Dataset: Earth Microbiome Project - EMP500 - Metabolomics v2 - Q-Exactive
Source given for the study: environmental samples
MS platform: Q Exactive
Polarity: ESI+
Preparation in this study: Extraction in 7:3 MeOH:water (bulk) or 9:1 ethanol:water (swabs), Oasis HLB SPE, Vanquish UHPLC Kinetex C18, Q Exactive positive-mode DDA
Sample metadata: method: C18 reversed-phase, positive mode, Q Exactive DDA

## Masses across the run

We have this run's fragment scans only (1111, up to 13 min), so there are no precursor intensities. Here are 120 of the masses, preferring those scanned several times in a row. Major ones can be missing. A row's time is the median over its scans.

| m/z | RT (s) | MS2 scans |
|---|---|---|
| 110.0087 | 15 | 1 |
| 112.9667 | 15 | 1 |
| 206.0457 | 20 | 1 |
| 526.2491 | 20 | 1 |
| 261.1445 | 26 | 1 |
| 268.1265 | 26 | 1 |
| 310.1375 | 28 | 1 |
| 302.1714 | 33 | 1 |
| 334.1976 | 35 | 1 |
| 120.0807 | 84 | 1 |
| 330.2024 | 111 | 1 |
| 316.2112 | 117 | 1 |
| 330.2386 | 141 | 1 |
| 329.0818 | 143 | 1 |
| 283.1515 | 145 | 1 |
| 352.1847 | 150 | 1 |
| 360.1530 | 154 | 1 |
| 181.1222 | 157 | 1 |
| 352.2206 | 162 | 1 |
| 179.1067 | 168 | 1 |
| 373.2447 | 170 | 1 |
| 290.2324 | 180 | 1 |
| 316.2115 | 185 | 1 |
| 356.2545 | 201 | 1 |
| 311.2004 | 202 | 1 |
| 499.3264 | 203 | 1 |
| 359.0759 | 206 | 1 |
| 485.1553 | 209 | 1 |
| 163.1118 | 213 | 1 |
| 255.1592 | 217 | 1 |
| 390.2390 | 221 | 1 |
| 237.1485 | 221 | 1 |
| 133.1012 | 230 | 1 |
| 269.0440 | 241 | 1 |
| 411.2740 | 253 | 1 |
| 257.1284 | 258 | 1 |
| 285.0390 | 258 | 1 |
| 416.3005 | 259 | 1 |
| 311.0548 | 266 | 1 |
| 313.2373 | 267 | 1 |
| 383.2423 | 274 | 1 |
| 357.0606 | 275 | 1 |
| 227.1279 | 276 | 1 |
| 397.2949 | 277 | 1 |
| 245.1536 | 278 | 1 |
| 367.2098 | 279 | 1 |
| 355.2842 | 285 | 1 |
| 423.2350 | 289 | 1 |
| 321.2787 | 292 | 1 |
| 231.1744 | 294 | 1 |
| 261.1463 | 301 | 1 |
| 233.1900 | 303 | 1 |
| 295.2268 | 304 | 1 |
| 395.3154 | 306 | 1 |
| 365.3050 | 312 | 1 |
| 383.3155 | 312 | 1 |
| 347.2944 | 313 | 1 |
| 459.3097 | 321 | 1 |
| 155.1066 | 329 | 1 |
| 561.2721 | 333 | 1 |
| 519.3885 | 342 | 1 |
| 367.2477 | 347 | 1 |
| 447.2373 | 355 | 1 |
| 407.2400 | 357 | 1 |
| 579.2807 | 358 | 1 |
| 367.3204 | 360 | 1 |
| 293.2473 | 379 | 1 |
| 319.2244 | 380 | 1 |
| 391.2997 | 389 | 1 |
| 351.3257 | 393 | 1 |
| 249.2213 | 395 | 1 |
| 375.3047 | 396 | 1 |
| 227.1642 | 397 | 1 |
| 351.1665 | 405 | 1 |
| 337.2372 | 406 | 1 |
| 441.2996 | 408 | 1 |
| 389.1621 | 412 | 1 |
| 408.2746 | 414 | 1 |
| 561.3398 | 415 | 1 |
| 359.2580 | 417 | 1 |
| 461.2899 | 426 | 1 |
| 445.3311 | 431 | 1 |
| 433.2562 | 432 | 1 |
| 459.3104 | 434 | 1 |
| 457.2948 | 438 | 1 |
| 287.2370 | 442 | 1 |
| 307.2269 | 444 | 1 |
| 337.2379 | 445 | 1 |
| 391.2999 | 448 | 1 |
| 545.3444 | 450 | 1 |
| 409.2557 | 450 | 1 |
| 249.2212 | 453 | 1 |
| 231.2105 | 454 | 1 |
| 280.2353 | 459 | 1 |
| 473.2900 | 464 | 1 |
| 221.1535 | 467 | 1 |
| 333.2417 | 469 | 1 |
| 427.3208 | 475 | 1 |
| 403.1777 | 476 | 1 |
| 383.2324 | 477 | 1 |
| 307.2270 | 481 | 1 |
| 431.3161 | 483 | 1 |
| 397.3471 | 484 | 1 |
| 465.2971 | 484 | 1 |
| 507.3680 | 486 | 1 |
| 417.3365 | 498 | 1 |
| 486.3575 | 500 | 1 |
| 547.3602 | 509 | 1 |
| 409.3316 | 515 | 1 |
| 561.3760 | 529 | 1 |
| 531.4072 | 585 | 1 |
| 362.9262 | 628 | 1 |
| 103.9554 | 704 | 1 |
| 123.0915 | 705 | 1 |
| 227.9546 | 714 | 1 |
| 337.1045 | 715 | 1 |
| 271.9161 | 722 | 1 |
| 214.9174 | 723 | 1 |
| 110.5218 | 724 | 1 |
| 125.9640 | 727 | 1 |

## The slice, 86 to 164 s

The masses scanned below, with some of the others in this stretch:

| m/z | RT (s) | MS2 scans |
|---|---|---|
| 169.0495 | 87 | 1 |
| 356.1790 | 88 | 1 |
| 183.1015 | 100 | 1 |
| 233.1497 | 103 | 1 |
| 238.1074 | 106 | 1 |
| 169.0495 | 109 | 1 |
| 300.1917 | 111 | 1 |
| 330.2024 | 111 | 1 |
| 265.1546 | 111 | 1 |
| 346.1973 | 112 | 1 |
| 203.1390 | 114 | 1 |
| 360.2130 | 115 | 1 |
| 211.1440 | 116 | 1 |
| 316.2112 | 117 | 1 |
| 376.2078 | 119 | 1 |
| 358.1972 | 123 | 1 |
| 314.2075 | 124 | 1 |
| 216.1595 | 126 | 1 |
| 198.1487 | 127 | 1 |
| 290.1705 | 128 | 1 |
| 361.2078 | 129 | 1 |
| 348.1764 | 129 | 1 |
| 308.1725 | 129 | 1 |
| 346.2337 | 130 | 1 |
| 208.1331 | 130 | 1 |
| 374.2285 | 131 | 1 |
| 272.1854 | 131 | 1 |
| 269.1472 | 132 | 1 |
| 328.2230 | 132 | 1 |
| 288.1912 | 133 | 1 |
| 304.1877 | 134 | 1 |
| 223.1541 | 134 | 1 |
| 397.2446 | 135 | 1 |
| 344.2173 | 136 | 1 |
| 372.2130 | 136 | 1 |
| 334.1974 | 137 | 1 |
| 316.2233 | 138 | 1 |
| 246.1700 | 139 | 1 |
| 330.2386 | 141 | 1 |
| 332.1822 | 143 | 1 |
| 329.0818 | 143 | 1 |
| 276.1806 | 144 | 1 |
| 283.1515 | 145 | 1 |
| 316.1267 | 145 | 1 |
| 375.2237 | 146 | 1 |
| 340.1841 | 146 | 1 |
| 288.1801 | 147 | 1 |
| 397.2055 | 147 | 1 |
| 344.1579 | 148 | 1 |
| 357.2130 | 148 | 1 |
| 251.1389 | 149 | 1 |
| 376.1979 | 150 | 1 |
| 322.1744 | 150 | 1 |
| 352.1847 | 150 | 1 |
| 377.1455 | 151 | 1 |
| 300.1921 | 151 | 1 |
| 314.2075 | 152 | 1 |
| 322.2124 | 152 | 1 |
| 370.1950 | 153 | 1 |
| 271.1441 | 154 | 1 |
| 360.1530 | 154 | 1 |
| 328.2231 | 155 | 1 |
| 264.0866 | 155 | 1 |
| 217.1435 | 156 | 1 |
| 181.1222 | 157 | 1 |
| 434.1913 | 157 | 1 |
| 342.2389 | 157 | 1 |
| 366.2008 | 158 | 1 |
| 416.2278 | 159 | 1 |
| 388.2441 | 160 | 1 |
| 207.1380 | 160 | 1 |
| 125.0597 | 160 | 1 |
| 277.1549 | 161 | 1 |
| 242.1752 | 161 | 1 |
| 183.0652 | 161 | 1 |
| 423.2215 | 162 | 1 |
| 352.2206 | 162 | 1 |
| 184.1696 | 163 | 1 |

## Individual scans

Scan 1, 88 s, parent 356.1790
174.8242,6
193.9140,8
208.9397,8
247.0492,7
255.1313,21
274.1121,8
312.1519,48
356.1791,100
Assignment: Ion formula probably C14H27N3NaO6+.

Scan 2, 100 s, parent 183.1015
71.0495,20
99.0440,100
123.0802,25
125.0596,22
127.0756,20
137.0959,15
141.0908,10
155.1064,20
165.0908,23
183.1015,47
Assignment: Level 3: related to the [M+H]+ ion of 4-Hydroxy-6-methyl-2-pyrone, Cc1cc(O)cc(=O)o1, with +C4H8 (+56.0626 Da). That gives C10H14O3 ([M+H]+). The formula is firmer than the structure.
Annotated peaks: m/z 183.1015 C10H15O3+ precursor; m/z 165.0908 C10H13O2+ (H2O lost); m/z 155.1064 C9H15O2+ (CO lost); m/z 141.0908 C8H13O2+ (C2H2O lost); m/z 137.0959 C9H13O+ (CH2O2 lost); m/z 125.0596 C7H9O2+ (C3H6O lost); m/z 123.0802 C8H11O+ (C2H4O2 lost); m/z 99.0440 C5H7O2+ (C5H8O lost); m/z 71.0495 C4H7O+

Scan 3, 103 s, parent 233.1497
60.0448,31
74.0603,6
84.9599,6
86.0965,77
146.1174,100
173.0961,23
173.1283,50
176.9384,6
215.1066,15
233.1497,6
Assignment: C10H21N2O4+; most likely C10H20N2O4 as [M+H]+. No structure assigned. Confidence 0.97. Likely class: Carboxylic acids and derivatives.
Annotated peaks: m/z 233.1497 C10H21N2O4+ precursor; m/z 173.1283 C8H17N2O2+ (C2H4O2 lost); m/z 146.1174 C7H16NO2+ (C3H5NO2 lost); m/z 86.0965 C5H12N+; m/z 74.0603 C3H8NO+; m/z 60.0448 C2H6NO+
Ranked candidates for C10H20N2O4 [M+H]+: CCC(C)C(NC(=O)C(N)CO)C(=O)OC (in silico) 0.12; something else 0.88

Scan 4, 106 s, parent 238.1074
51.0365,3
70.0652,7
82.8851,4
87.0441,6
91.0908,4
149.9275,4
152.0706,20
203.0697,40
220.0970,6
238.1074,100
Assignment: The ion is C12H16NO4+. Confidence 0.99.
Annotated peaks: m/z 238.1074 C12H16NO4+ precursor; m/z 220.0970 C12H14NO3+ (H2O lost); m/z 203.0697 C12H11O3+ (H2O + NH3 lost); m/z 152.0706 C8H10NO2+ (C4H6O2 lost); m/z 87.0441 C4H7O2+; m/z 70.0652 C4H8N+

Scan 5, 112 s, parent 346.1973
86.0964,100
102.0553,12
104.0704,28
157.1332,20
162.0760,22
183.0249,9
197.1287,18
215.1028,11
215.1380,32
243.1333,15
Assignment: C15H28N3O6+; most likely C15H27N3O6 as [M+H]+. No structure assigned. Confidence 0.92.
Annotated peaks: m/z 243.1333 C11H19N2O4+; m/z 215.1380 C10H19N2O3+; m/z 215.1028 C9H15N2O4+; m/z 197.1287 C10H17N2O2+; m/z 162.0760 C6H12NO4+; m/z 157.1332 C8H17N2O+; m/z 104.0704 C4H10NO2+; m/z 102.0553 C4H8NO2+; m/z 86.0964 C5H12N+

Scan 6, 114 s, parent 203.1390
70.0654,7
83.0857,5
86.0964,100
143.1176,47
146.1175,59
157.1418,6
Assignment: The ion is C9H19N2O3+. Confidence 1.00. Likely class: Carboxylic acids and derivatives.
Annotated peaks: m/z 146.1175 C7H16NO2+ (C2H3NO lost); m/z 143.1176 C7H15N2O+ (C2H4O2 lost); m/z 86.0964 C5H12N+; m/z 83.0857 C6H11+; m/z 70.0654 C4H8N+

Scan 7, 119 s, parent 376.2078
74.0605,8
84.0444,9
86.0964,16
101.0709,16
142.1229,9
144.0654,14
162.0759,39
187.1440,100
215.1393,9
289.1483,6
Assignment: C16H30N3O7+; most likely C16H29N3O7 as [M+H]+. No structure assigned. Confidence 0.98.
Annotated peaks: m/z 215.1393 C10H19N2O3+; m/z 187.1440 C9H19N2O2+; m/z 162.0759 C6H12NO4+; m/z 144.0654 C6H10NO3+; m/z 142.1229 C8H16NO+; m/z 101.0709 C4H9N2O+; m/z 86.0964 C5H12N+; m/z 84.0444 C4H6NO+; m/z 74.0605 C3H8NO+

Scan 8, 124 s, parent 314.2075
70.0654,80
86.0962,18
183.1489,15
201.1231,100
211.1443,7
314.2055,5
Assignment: C15H28N3O4+; most likely C15H27N3O4 as [M+H]+. No structure assigned. Confidence 1.00.
Annotated peaks: m/z 314.2055 C15H28N3O4+ precursor; m/z 211.1443 C11H19N2O2+; m/z 201.1231 C9H17N2O3+; m/z 183.1489 C10H19N2O+; m/z 86.0962 C5H12N+; m/z 70.0654 C4H8N+

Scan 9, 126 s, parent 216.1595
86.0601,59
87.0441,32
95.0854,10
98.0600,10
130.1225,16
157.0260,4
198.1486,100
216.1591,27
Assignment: C11H22NO3+; most likely C11H21NO3 as [M+H]+. No structure assigned. Confidence 0.93. Likely class: Carboxylic acids and derivatives.
Annotated peaks: m/z 216.1591 C11H22NO3+ precursor; m/z 198.1486 C11H20NO2+ (H2O lost); m/z 130.1225 C7H16NO+ (C4H6O2 lost); m/z 98.0600 C5H8NO+; m/z 95.0854 C7H11+; m/z 87.0441 C4H7O2+; m/z 86.0601 C4H8NO+

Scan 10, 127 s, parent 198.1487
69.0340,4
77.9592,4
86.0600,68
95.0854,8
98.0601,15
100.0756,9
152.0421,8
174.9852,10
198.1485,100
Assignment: Appears at about the same time as scan 9, and the two masses fit one molecule, C11H21NO3, as [M+H]+ there and [M+H-H2O]+ here. The ion is then C11H20NO2+.
Annotated peaks: m/z 198.1485 C11H20NO2+ precursor; m/z 100.0756 C5H10NO+ (C6H10O lost); m/z 98.0601 C5H8NO+; m/z 95.0854 C7H11+; m/z 86.0600 C4H8NO+; m/z 69.0340 C4H5O+

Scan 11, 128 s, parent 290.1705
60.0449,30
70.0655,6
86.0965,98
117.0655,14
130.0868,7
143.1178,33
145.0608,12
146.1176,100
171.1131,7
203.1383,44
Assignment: C12H24N3O5+; most likely C12H23N3O5 as [M+H]+. No structure assigned. Confidence 0.99. Likely class: Carboxylic acids and derivatives.
Annotated peaks: m/z 203.1383 C9H19N2O3+ (C3H5NO2 lost); m/z 171.1131 C8H15N2O2+; m/z 146.1176 C7H16NO2+; m/z 145.0608 C5H9N2O3+; m/z 143.1178 C7H15N2O+; m/z 130.0868 C6H12NO2+; m/z 117.0655 C4H9N2O2+; m/z 86.0965 C5H12N+; m/z 70.0655 C4H8N+; m/z 60.0449 C2H6NO+
Ranked candidates for C12H23N3O5 [M+H]+: COC(=O)C(CC(C)C)NC(=O)CNC(=O)C(N)CO (in silico) 0.12; something else 0.88

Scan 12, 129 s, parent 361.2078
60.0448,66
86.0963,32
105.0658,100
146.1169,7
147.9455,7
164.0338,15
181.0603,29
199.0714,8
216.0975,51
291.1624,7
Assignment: C15H29N4O6+; most likely C15H28N4O6 as [M+H]+. No structure assigned. Confidence 0.96.
Annotated peaks: m/z 216.0975 C8H14N3O4+; m/z 199.0714 C8H11N2O4+; m/z 181.0603 C8H9N2O3+; m/z 164.0338 C8H6NO3+; m/z 146.1169 C7H16NO2+; m/z 105.0658 C3H9N2O2+; m/z 86.0963 C5H12N+; m/z 60.0448 C2H6NO+

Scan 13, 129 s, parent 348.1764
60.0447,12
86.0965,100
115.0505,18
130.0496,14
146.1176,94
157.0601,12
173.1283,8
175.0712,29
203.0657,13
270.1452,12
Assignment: C14H26N3O7+; most likely C14H25N3O7 as [M+H]+. No structure assigned. Confidence 0.99. Likely class: Polypeptides.
Annotated peaks: m/z 270.1452 C12H20N3O4+ (C2H6O3 lost); m/z 203.0657 C7H11N2O5+; m/z 175.0712 C6H11N2O4+; m/z 173.1283 C8H17N2O2+; m/z 157.0601 C6H9N2O3+; m/z 146.1176 C7H16NO2+; m/z 130.0496 C5H8NO3+; m/z 115.0505 C4H7N2O2+; m/z 86.0965 C5H12N+; m/z 60.0447 C2H6NO+

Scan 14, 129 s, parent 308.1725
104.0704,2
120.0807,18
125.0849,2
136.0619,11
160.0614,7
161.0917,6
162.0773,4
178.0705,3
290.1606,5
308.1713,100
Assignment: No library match. Ranked ion formulas (unconfirmed): C14H22N5O3+, score 0.47. Losses from the precursor: H2O to 290.1606. By mass alone: 162.0773 C7H8N5+, 161.0917 C6H13N2O3+, 160.0614 C7H6N5+, 136.0619 C5H6N5+, 120.0807 C8H10N+, 104.0704 C4H10NO2+. Possible markers: 136.0619 (protonated adenine), 120.0807 (phenylalanine immonium).

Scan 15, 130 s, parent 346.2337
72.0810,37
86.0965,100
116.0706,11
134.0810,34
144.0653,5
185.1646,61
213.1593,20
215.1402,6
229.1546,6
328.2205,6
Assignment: C16H32N3O5+; most likely C16H31N3O5 as [M+H]+. No structure assigned. Confidence 0.94. Likely class: Polypeptides.
Annotated peaks: m/z 229.1546 C11H21N2O3+; m/z 213.1593 C11H21N2O2+; m/z 185.1646 C10H21N2O+; m/z 144.0653 C6H10NO3+; m/z 134.0810 C5H12NO3+; m/z 116.0706 C5H10NO2+; m/z 86.0965 C5H12N+; m/z 72.0810 C4H10N+

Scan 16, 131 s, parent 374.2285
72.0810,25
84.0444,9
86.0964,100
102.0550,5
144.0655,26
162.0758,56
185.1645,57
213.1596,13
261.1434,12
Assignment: C17H32N3O6+; most likely C17H31N3O6 as [M+H]+. No structure assigned. Confidence 0.99.
Annotated peaks: m/z 213.1596 C11H21N2O2+; m/z 185.1645 C10H21N2O+; m/z 162.0758 C6H12NO4+; m/z 144.0655 C6H10NO3+; m/z 102.0550 C4H8NO2+; m/z 86.0964 C5H12N+; m/z 84.0444 C4H6NO+; m/z 72.0810 C4H10N+

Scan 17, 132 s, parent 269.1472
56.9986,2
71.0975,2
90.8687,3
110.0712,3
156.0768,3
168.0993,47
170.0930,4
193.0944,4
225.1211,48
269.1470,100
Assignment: C11H22N2NaO4+; most likely C11H22N2O4 as [M+Na]+. No structure assigned. Confidence 0.99. Likely class: Carboxylic acids and derivatives.
Annotated peaks: m/z 269.1470 C11H22N2NaO4+ precursor; m/z 225.1211 C9H18N2NaO3+ (C2H4O lost); m/z 193.0944 C8H14N2NaO2+ (C3H8O2 lost); m/z 168.0993 C7H15NNaO2+
Ranked candidates for C11H22N2O4 [M+Na]+: COC(=O)C(CC(C)C)NC(=O)C(N)C(C)O (in silico) 0.09; CCC(C)C(NC(=O)C(N)C(C)O)C(=O)OC (in silico) 0.03; something else 0.88

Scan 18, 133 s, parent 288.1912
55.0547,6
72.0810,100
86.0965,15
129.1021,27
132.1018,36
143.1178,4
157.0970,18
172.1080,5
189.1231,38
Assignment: C13H26N3O4+; most likely C13H25N3O4 as [M+H]+. No structure assigned. Confidence 0.99. Likely class: Polypeptides.
Annotated peaks: m/z 189.1231 C8H17N2O3+ (C5H9NO lost); m/z 172.1080 C7H14N3O2+; m/z 157.0970 C7H13N2O2+; m/z 143.1178 C7H15N2O+; m/z 132.1018 C6H14NO2+; m/z 129.1021 C6H13N2O+; m/z 86.0965 C5H12N+; m/z 72.0810 C4H10N+; m/z 55.0547 C4H7+
Ranked candidates for C13H25N3O4 [M+H]+: Val-Gly-Ile, CCC(C)C(NC(=O)CNC(=O)C(N)C(C)C)C(=O)O 0.36; Val-Gly-Leu, CC(C)CC(NC(=O)CNC(=O)C(N)C(C)C)C(=O)O 0.09; something else 0.55

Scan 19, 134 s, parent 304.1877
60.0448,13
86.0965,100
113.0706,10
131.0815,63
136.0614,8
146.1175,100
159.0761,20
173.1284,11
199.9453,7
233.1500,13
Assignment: C13H26N3O5+; most likely C13H25N3O5 as [M+H]+. No structure assigned. Confidence 0.99. Likely class: Polypeptides.
Annotated peaks: m/z 233.1500 C10H21N2O4+ (C3H5NO lost); m/z 173.1284 C8H17N2O2+; m/z 159.0761 C6H11N2O3+; m/z 146.1175 C7H16NO2+; m/z 113.0706 C5H9N2O+; m/z 86.0965 C5H12N+; m/z 60.0448 C2H6NO+

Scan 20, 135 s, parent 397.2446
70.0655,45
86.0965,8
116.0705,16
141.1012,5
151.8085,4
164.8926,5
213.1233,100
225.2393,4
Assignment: C19H33N4O5+; most likely C19H32N4O5 as [M+H]+. No structure assigned. Confidence 0.97. Likely class: Polypeptides.
Annotated peaks: m/z 213.1233 C10H17N2O3+; m/z 141.1012 C7H13N2O+; m/z 116.0705 C5H10NO2+; m/z 86.0965 C5H12N+; m/z 70.0655 C4H8N+
Ranked candidates for C19H32N4O5 [M+H]+: CC(C)CC(NC(=O)C(C)N)C(=O)N1CCCC1C(=O)N1CCCC1C(=O)O (in silico) 0.09; CCC(C)C(NC(=O)C(C)N)C(=O)N1CCCC1C(=O)N1CCCC1C(=O)O (in silico) 0.07; CC(C)CC(N)C(=O)NC(C)C(=O)N1CCCC1C(=O)N1CCCC1C(=O)O (in silico) 0.03; something else 0.81

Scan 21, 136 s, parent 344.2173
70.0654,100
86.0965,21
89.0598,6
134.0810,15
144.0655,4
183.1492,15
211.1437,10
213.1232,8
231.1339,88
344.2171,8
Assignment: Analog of diprotin A (CCC(C)C(N)C(=O)N1CCCC1C(=O)NC(C(=O)O)C(C)CC); mass difference +1.9793, +O -CH2. So [M+H]+ of C16H29N3O5.
Annotated peaks: m/z 344.2171 C16H30N3O5+ precursor; m/z 231.1339 C10H19N2O4+; m/z 213.1232 C10H17N2O3+; m/z 211.1437 C11H19N2O2+; m/z 183.1492 C10H19N2O+; m/z 134.0810 C5H12NO3+; m/z 86.0965 C5H12N+; m/z 70.0654 C4H8N+

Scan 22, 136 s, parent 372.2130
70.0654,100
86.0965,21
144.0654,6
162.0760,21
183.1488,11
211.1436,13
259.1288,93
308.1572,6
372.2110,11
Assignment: C17H30N3O6+; most likely C17H29N3O6 as [M+H]+. No structure assigned. Confidence 0.99.
Annotated peaks: m/z 372.2110 C17H30N3O6+ precursor; m/z 259.1288 C11H19N2O5+; m/z 211.1436 C11H19N2O2+; m/z 183.1488 C10H19N2O+; m/z 162.0760 C6H12NO4+; m/z 144.0654 C6H10NO3+; m/z 86.0965 C5H12N+; m/z 70.0654 C4H8N+

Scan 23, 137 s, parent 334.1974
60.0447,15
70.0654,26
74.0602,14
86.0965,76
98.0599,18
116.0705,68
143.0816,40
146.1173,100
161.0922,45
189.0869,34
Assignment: C14H28N3O6+; most likely C14H27N3O6 as [M+H]+. No structure assigned. Confidence 1.00.
Annotated peaks: m/z 189.0869 C7H13N2O4+; m/z 161.0922 C6H13N2O3+; m/z 146.1173 C7H16NO2+; m/z 143.0816 C6H11N2O2+; m/z 116.0705 C5H10NO2+; m/z 98.0599 C5H8NO+; m/z 86.0965 C5H12N+; m/z 74.0602 C3H8NO+; m/z 70.0654 C4H8N+; m/z 60.0447 C2H6NO+

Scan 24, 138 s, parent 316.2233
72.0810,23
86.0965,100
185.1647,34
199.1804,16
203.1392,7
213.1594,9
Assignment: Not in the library, but it fragments like H-Leu-Ile-OH (CCC(C)C(NC(=O)C(N)CC(C)C)C(=O)O) offset by +71.0371 = +C3H5NO. That gives C15H29N3O4 ([M+H]+). Treat the relationship as a lead only.
Annotated peaks: m/z 203.1392 C9H19N2O3+; m/z 199.1804 C11H23N2O+; m/z 185.1647 C10H21N2O+; m/z 86.0965 C5H12N+; m/z 72.0810 C4H10N+

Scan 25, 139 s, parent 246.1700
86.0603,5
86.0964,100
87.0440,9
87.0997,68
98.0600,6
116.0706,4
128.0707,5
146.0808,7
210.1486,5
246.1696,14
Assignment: The ion is C12H24NO4+. Confidence 0.92. Likely class: Carboxylic acids and derivatives.
Annotated peaks: m/z 246.1696 C12H24NO4+ precursor; m/z 210.1486 C12H20NO2+ (2 H2O lost); m/z 146.0808 C6H12NO3+; m/z 128.0707 C6H10NO2+; m/z 116.0706 C5H10NO2+; m/z 98.0600 C5H8NO+; m/z 87.0440 C4H7O2+; m/z 86.0964 C5H12N+; m/z 86.0603 C4H8NO+

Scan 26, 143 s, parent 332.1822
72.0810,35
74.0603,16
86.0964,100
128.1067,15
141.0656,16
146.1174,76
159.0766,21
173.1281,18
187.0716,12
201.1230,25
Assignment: Ion formula probably C14H26N3O6+. Confidence 0.54.
Annotated peaks: m/z 201.1230 C9H17N2O3+; m/z 187.0716 C7H11N2O4+; m/z 173.1281 C8H17N2O2+; m/z 159.0766 C6H11N2O3+; m/z 146.1174 C7H16NO2+; m/z 141.0656 C6H9N2O2+; m/z 128.1067 C7H14NO+; m/z 86.0964 C5H12N+; m/z 74.0603 C3H8NO+; m/z 72.0810 C4H10N+

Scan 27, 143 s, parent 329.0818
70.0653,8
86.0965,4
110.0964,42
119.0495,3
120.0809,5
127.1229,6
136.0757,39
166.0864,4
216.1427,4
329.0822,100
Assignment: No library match. Ranked ion formulas (unconfirmed): C9H17N2O11+, score 0.13. By mass alone: 166.0864 C9H12NO2+, 136.0757 C8H10NO+, 127.1229 C7H15N2+, 120.0809 C8H10N+, 110.0964 C7H12N+, 86.0965 C5H12N+, 70.0653 C4H8N+. Possible markers: 136.0757 (tyrosine immonium), 70.0653 (proline immonium).

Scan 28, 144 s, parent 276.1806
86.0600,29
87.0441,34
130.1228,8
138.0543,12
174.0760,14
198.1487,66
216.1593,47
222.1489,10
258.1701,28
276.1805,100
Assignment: C13H26NO5+; most likely C13H25NO5 as [M+H]+. No structure assigned. Confidence 0.98. Likely class: Carboxylic acids and derivatives.
Annotated peaks: m/z 276.1805 C13H26NO5+ precursor; m/z 258.1701 C13H24NO4+ (H2O lost); m/z 222.1489 C13H20NO2+ (3 H2O lost); m/z 216.1593 C11H22NO3+ (C2H4O2 lost); m/z 198.1487 C11H20NO2+ (C2H6O3 lost); m/z 174.0760 C7H12NO4+; m/z 138.0543 C7H8NO2+; m/z 130.1228 C7H16NO+; m/z 87.0441 C4H7O2+; m/z 86.0600 C4H8NO+
Ranked candidates for C13H25NO5 [M+H]+: CCCCCC(O)C(CC(=O)O)NCCCC(=O)O (in silico) 0.11; something else 0.89

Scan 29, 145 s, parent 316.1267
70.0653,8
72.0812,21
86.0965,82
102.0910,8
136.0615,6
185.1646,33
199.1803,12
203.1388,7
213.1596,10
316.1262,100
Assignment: Tentatively Phe-Gln, NC(=O)CCC(NC(=O)C(N)Cc1ccccc1)C(=O)O or a related isomer (C14H19N3O4, [M+Na]+). This spectrum alone may not be enough to confirm it. Confidence 0.53.
Annotated peaks: m/z 316.1262 C14H19N3NaO4+ precursor; m/z 102.0910 C5H12NO+; m/z 86.0965 C5H12N+; m/z 72.0812 C4H10N+; m/z 70.0653 C4H8N+

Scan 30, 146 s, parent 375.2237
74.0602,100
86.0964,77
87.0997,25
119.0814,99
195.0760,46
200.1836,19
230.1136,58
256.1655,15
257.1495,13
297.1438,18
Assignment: The ion is C16H31N4O6+. Another ion of the same compound would help confirm this. Confidence 0.93.
Annotated peaks: m/z 297.1438 C14H21N2O5+; m/z 257.1495 C12H21N2O4+; m/z 256.1655 C12H22N3O3+; m/z 230.1136 C9H16N3O4+; m/z 195.0760 C9H11N2O3+; m/z 119.0814 C4H11N2O2+; m/z 86.0964 C5H12N+; m/z 74.0602 C3H8NO+

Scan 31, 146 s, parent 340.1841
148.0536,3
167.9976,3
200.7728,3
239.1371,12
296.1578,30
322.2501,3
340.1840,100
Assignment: C14H27N3NaO5+; most likely C14H27N3O5 as [M+Na]+. No structure assigned. Confidence 0.96. Likely class: Polypeptides.
Annotated peaks: m/z 340.1840 C14H27N3NaO5+ precursor; m/z 296.1578 C12H23N3NaO4+ (C2H4O lost); m/z 239.1371 C10H20N2NaO3+
Ranked candidates for C14H27N3O5 [M+Na]+: COC(=O)C(CC(C)C)NC(=O)C(C)NC(=O)C(N)C(C)O (in silico) 0.12; CCC(C)C(NC(=O)C(C)NC(=O)C(N)C(C)O)C(=O)OC (in silico) 0.04; something else 0.84

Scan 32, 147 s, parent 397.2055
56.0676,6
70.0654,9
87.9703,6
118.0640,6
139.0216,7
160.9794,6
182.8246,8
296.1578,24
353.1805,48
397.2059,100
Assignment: Ion formula probably C16H30N4NaO6+.

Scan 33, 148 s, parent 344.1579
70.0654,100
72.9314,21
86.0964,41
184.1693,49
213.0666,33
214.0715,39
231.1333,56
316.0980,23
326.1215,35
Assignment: Tentatively Val-Gly-Phe, CC(C)C(N)C(=O)NCC(=O)NC(Cc1ccccc1)C(=O)O or a related isomer (C16H23N3O4, [M+Na]+). Confidence 0.65. Likely class: Polypeptides. Another ion of the same compound would help confirm this.
Annotated peaks: m/z 231.1333 C10H19N2O4+; m/z 214.0715 C10H11N2NaO2+•; m/z 86.0964 C5H12N+; m/z 70.0654 C4H8N+

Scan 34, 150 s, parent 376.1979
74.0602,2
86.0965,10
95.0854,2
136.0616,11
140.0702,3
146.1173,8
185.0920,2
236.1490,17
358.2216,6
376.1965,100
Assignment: Ion formula probably C18H26N5O4+. Confidence 0.57.
Annotated peaks: m/z 376.1965 C18H26N5O4+ precursor; m/z 185.0920 C8H13N2O3+; m/z 146.1173 C7H16NO2+; m/z 140.0702 C7H10NO2+; m/z 136.0616 C5H6N5+; m/z 95.0854 C7H11+; m/z 86.0965 C5H12N+; m/z 74.0602 C3H8NO+

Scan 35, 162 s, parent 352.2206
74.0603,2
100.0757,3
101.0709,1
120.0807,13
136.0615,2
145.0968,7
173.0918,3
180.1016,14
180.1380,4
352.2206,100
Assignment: C16H31N3NaO4+; most likely C16H31N3O4 as [M+Na]+. No structure assigned. This scan alone may not settle the call. Confidence 0.93.
Annotated peaks: m/z 352.2206 C16H31N3NaO4+ precursor; m/z 180.1380 C11H18NO+; m/z 180.1016 C10H14NO2+; m/z 173.0918 C7H13N2O3+; m/z 120.0807 C8H10N+; m/z 101.0709 C4H9N2O+; m/z 100.0757 C5H10NO+; m/z 74.0603 C3H8NO+

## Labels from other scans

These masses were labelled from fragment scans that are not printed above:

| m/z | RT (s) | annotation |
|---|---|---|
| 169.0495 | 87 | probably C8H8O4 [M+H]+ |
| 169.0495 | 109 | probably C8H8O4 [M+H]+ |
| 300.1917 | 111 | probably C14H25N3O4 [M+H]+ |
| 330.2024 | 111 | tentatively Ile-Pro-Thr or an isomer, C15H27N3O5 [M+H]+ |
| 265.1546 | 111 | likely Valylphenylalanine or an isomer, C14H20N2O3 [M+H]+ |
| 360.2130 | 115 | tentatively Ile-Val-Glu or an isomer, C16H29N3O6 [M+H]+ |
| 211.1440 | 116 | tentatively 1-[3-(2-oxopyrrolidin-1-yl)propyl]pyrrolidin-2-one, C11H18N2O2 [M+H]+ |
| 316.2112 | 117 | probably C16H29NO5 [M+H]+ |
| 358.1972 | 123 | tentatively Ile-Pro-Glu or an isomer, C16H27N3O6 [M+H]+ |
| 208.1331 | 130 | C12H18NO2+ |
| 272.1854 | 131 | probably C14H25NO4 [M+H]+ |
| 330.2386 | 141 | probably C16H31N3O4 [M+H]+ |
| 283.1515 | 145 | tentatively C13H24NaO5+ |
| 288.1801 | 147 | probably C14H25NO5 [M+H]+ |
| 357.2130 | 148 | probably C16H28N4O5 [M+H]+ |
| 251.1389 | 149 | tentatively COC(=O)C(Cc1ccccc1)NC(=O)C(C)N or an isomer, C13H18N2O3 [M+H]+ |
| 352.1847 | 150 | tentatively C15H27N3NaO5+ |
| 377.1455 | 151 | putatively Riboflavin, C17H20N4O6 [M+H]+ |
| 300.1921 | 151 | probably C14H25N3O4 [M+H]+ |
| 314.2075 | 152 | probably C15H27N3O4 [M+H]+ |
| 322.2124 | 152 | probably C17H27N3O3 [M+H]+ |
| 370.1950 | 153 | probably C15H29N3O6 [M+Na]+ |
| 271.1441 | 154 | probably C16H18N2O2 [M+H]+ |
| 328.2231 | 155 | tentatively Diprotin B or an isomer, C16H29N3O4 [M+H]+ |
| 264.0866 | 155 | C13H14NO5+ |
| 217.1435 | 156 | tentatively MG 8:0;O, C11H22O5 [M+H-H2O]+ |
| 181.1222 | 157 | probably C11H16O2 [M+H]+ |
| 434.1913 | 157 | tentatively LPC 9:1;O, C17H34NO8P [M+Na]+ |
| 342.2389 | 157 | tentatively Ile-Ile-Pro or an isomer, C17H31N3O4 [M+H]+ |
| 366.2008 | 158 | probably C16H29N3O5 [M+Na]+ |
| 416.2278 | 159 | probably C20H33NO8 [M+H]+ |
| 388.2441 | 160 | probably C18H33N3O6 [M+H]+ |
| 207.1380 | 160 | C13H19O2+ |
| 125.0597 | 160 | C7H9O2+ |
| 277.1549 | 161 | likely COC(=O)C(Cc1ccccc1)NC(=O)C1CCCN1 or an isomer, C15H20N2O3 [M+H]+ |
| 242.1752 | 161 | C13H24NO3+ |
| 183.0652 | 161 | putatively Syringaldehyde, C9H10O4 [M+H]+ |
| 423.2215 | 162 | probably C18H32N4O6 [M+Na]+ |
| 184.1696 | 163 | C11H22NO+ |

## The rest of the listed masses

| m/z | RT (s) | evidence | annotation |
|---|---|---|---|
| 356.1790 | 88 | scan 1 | tentatively C14H27N3NaO6+ |
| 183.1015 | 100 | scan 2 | probably C10H14O3 [M+H]+ |
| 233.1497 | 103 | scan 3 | probably C10H20N2O4 [M+H]+ |
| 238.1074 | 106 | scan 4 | C12H16NO4+ |
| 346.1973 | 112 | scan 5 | probably C15H27N3O6 [M+H]+ |
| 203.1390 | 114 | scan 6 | C9H19N2O3+ |
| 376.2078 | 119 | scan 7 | probably C16H29N3O7 [M+H]+ |
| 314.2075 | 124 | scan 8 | probably C15H27N3O4 [M+H]+ |
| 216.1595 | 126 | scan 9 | probably C11H21NO3 [M+H]+ |
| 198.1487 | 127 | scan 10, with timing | probably [M+H-H2O]+ of the molecule that gives 216.1595 (C11H21NO3) |
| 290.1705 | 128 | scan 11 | probably C12H23N3O5 [M+H]+ |
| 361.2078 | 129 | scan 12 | probably C15H28N4O6 [M+H]+ |
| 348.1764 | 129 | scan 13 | probably C14H25N3O7 [M+H]+ |
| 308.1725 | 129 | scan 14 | not assigned |
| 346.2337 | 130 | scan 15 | probably C16H31N3O5 [M+H]+ |
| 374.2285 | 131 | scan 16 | probably C17H31N3O6 [M+H]+ |
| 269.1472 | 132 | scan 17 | probably C11H22N2O4 [M+Na]+ |
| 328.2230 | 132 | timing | probably [M+H-H2O]+ of the molecule that gives 346.2337 (C16H31N3O5) |
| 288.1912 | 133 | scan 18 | probably C13H25N3O4 [M+H]+ |
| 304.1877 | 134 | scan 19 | probably C13H25N3O5 [M+H]+ |
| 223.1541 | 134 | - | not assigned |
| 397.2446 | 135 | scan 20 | probably C19H32N4O5 [M+H]+ |
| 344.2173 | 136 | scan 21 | probably C16H29N3O5 [M+H]+ |
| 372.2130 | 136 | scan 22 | probably C17H29N3O6 [M+H]+ |
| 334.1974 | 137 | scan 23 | probably C14H27N3O6 [M+H]+ |
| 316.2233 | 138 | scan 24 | probably C15H29N3O4 [M+H]+ |
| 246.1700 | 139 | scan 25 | C12H24NO4+ |
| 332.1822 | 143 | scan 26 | tentatively C14H26N3O6+ |
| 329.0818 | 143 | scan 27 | not assigned |
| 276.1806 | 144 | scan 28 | probably C13H25NO5 [M+H]+ |
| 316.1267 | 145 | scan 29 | tentatively Phe-Gln or an isomer, C14H19N3O4 [M+Na]+ |
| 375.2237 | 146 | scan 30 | probably C16H31N4O6+ |
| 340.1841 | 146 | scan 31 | probably C14H27N3O5 [M+Na]+ |
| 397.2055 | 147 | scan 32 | tentatively C16H30N4NaO6+ |
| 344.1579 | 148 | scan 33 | tentatively Val-Gly-Phe or an isomer, C16H23N3O4 [M+Na]+ |
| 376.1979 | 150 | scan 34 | tentatively C18H26N5O4+ |
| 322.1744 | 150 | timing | probably [M+Na]+ of the molecule that gives 300.1921 (C14H25N3O4) |
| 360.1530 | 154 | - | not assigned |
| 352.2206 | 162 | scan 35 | probably C16H31N3O4 [M+Na]+ |

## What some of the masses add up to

- At 126 s, 2 masses probably come from one molecule, C11H21NO3: 216.1595 [M+H]+ and 198.1487 [M+H-H2O]+.
- At 130 s, 2 masses probably come from one molecule, C16H31N3O5: 346.2337 [M+H]+ and 328.2230 [M+H-H2O]+.
- At 151 s, 2 masses probably come from one molecule, C14H25N3O4: 300.1921 [M+H]+ and 322.1744 [M+Na]+.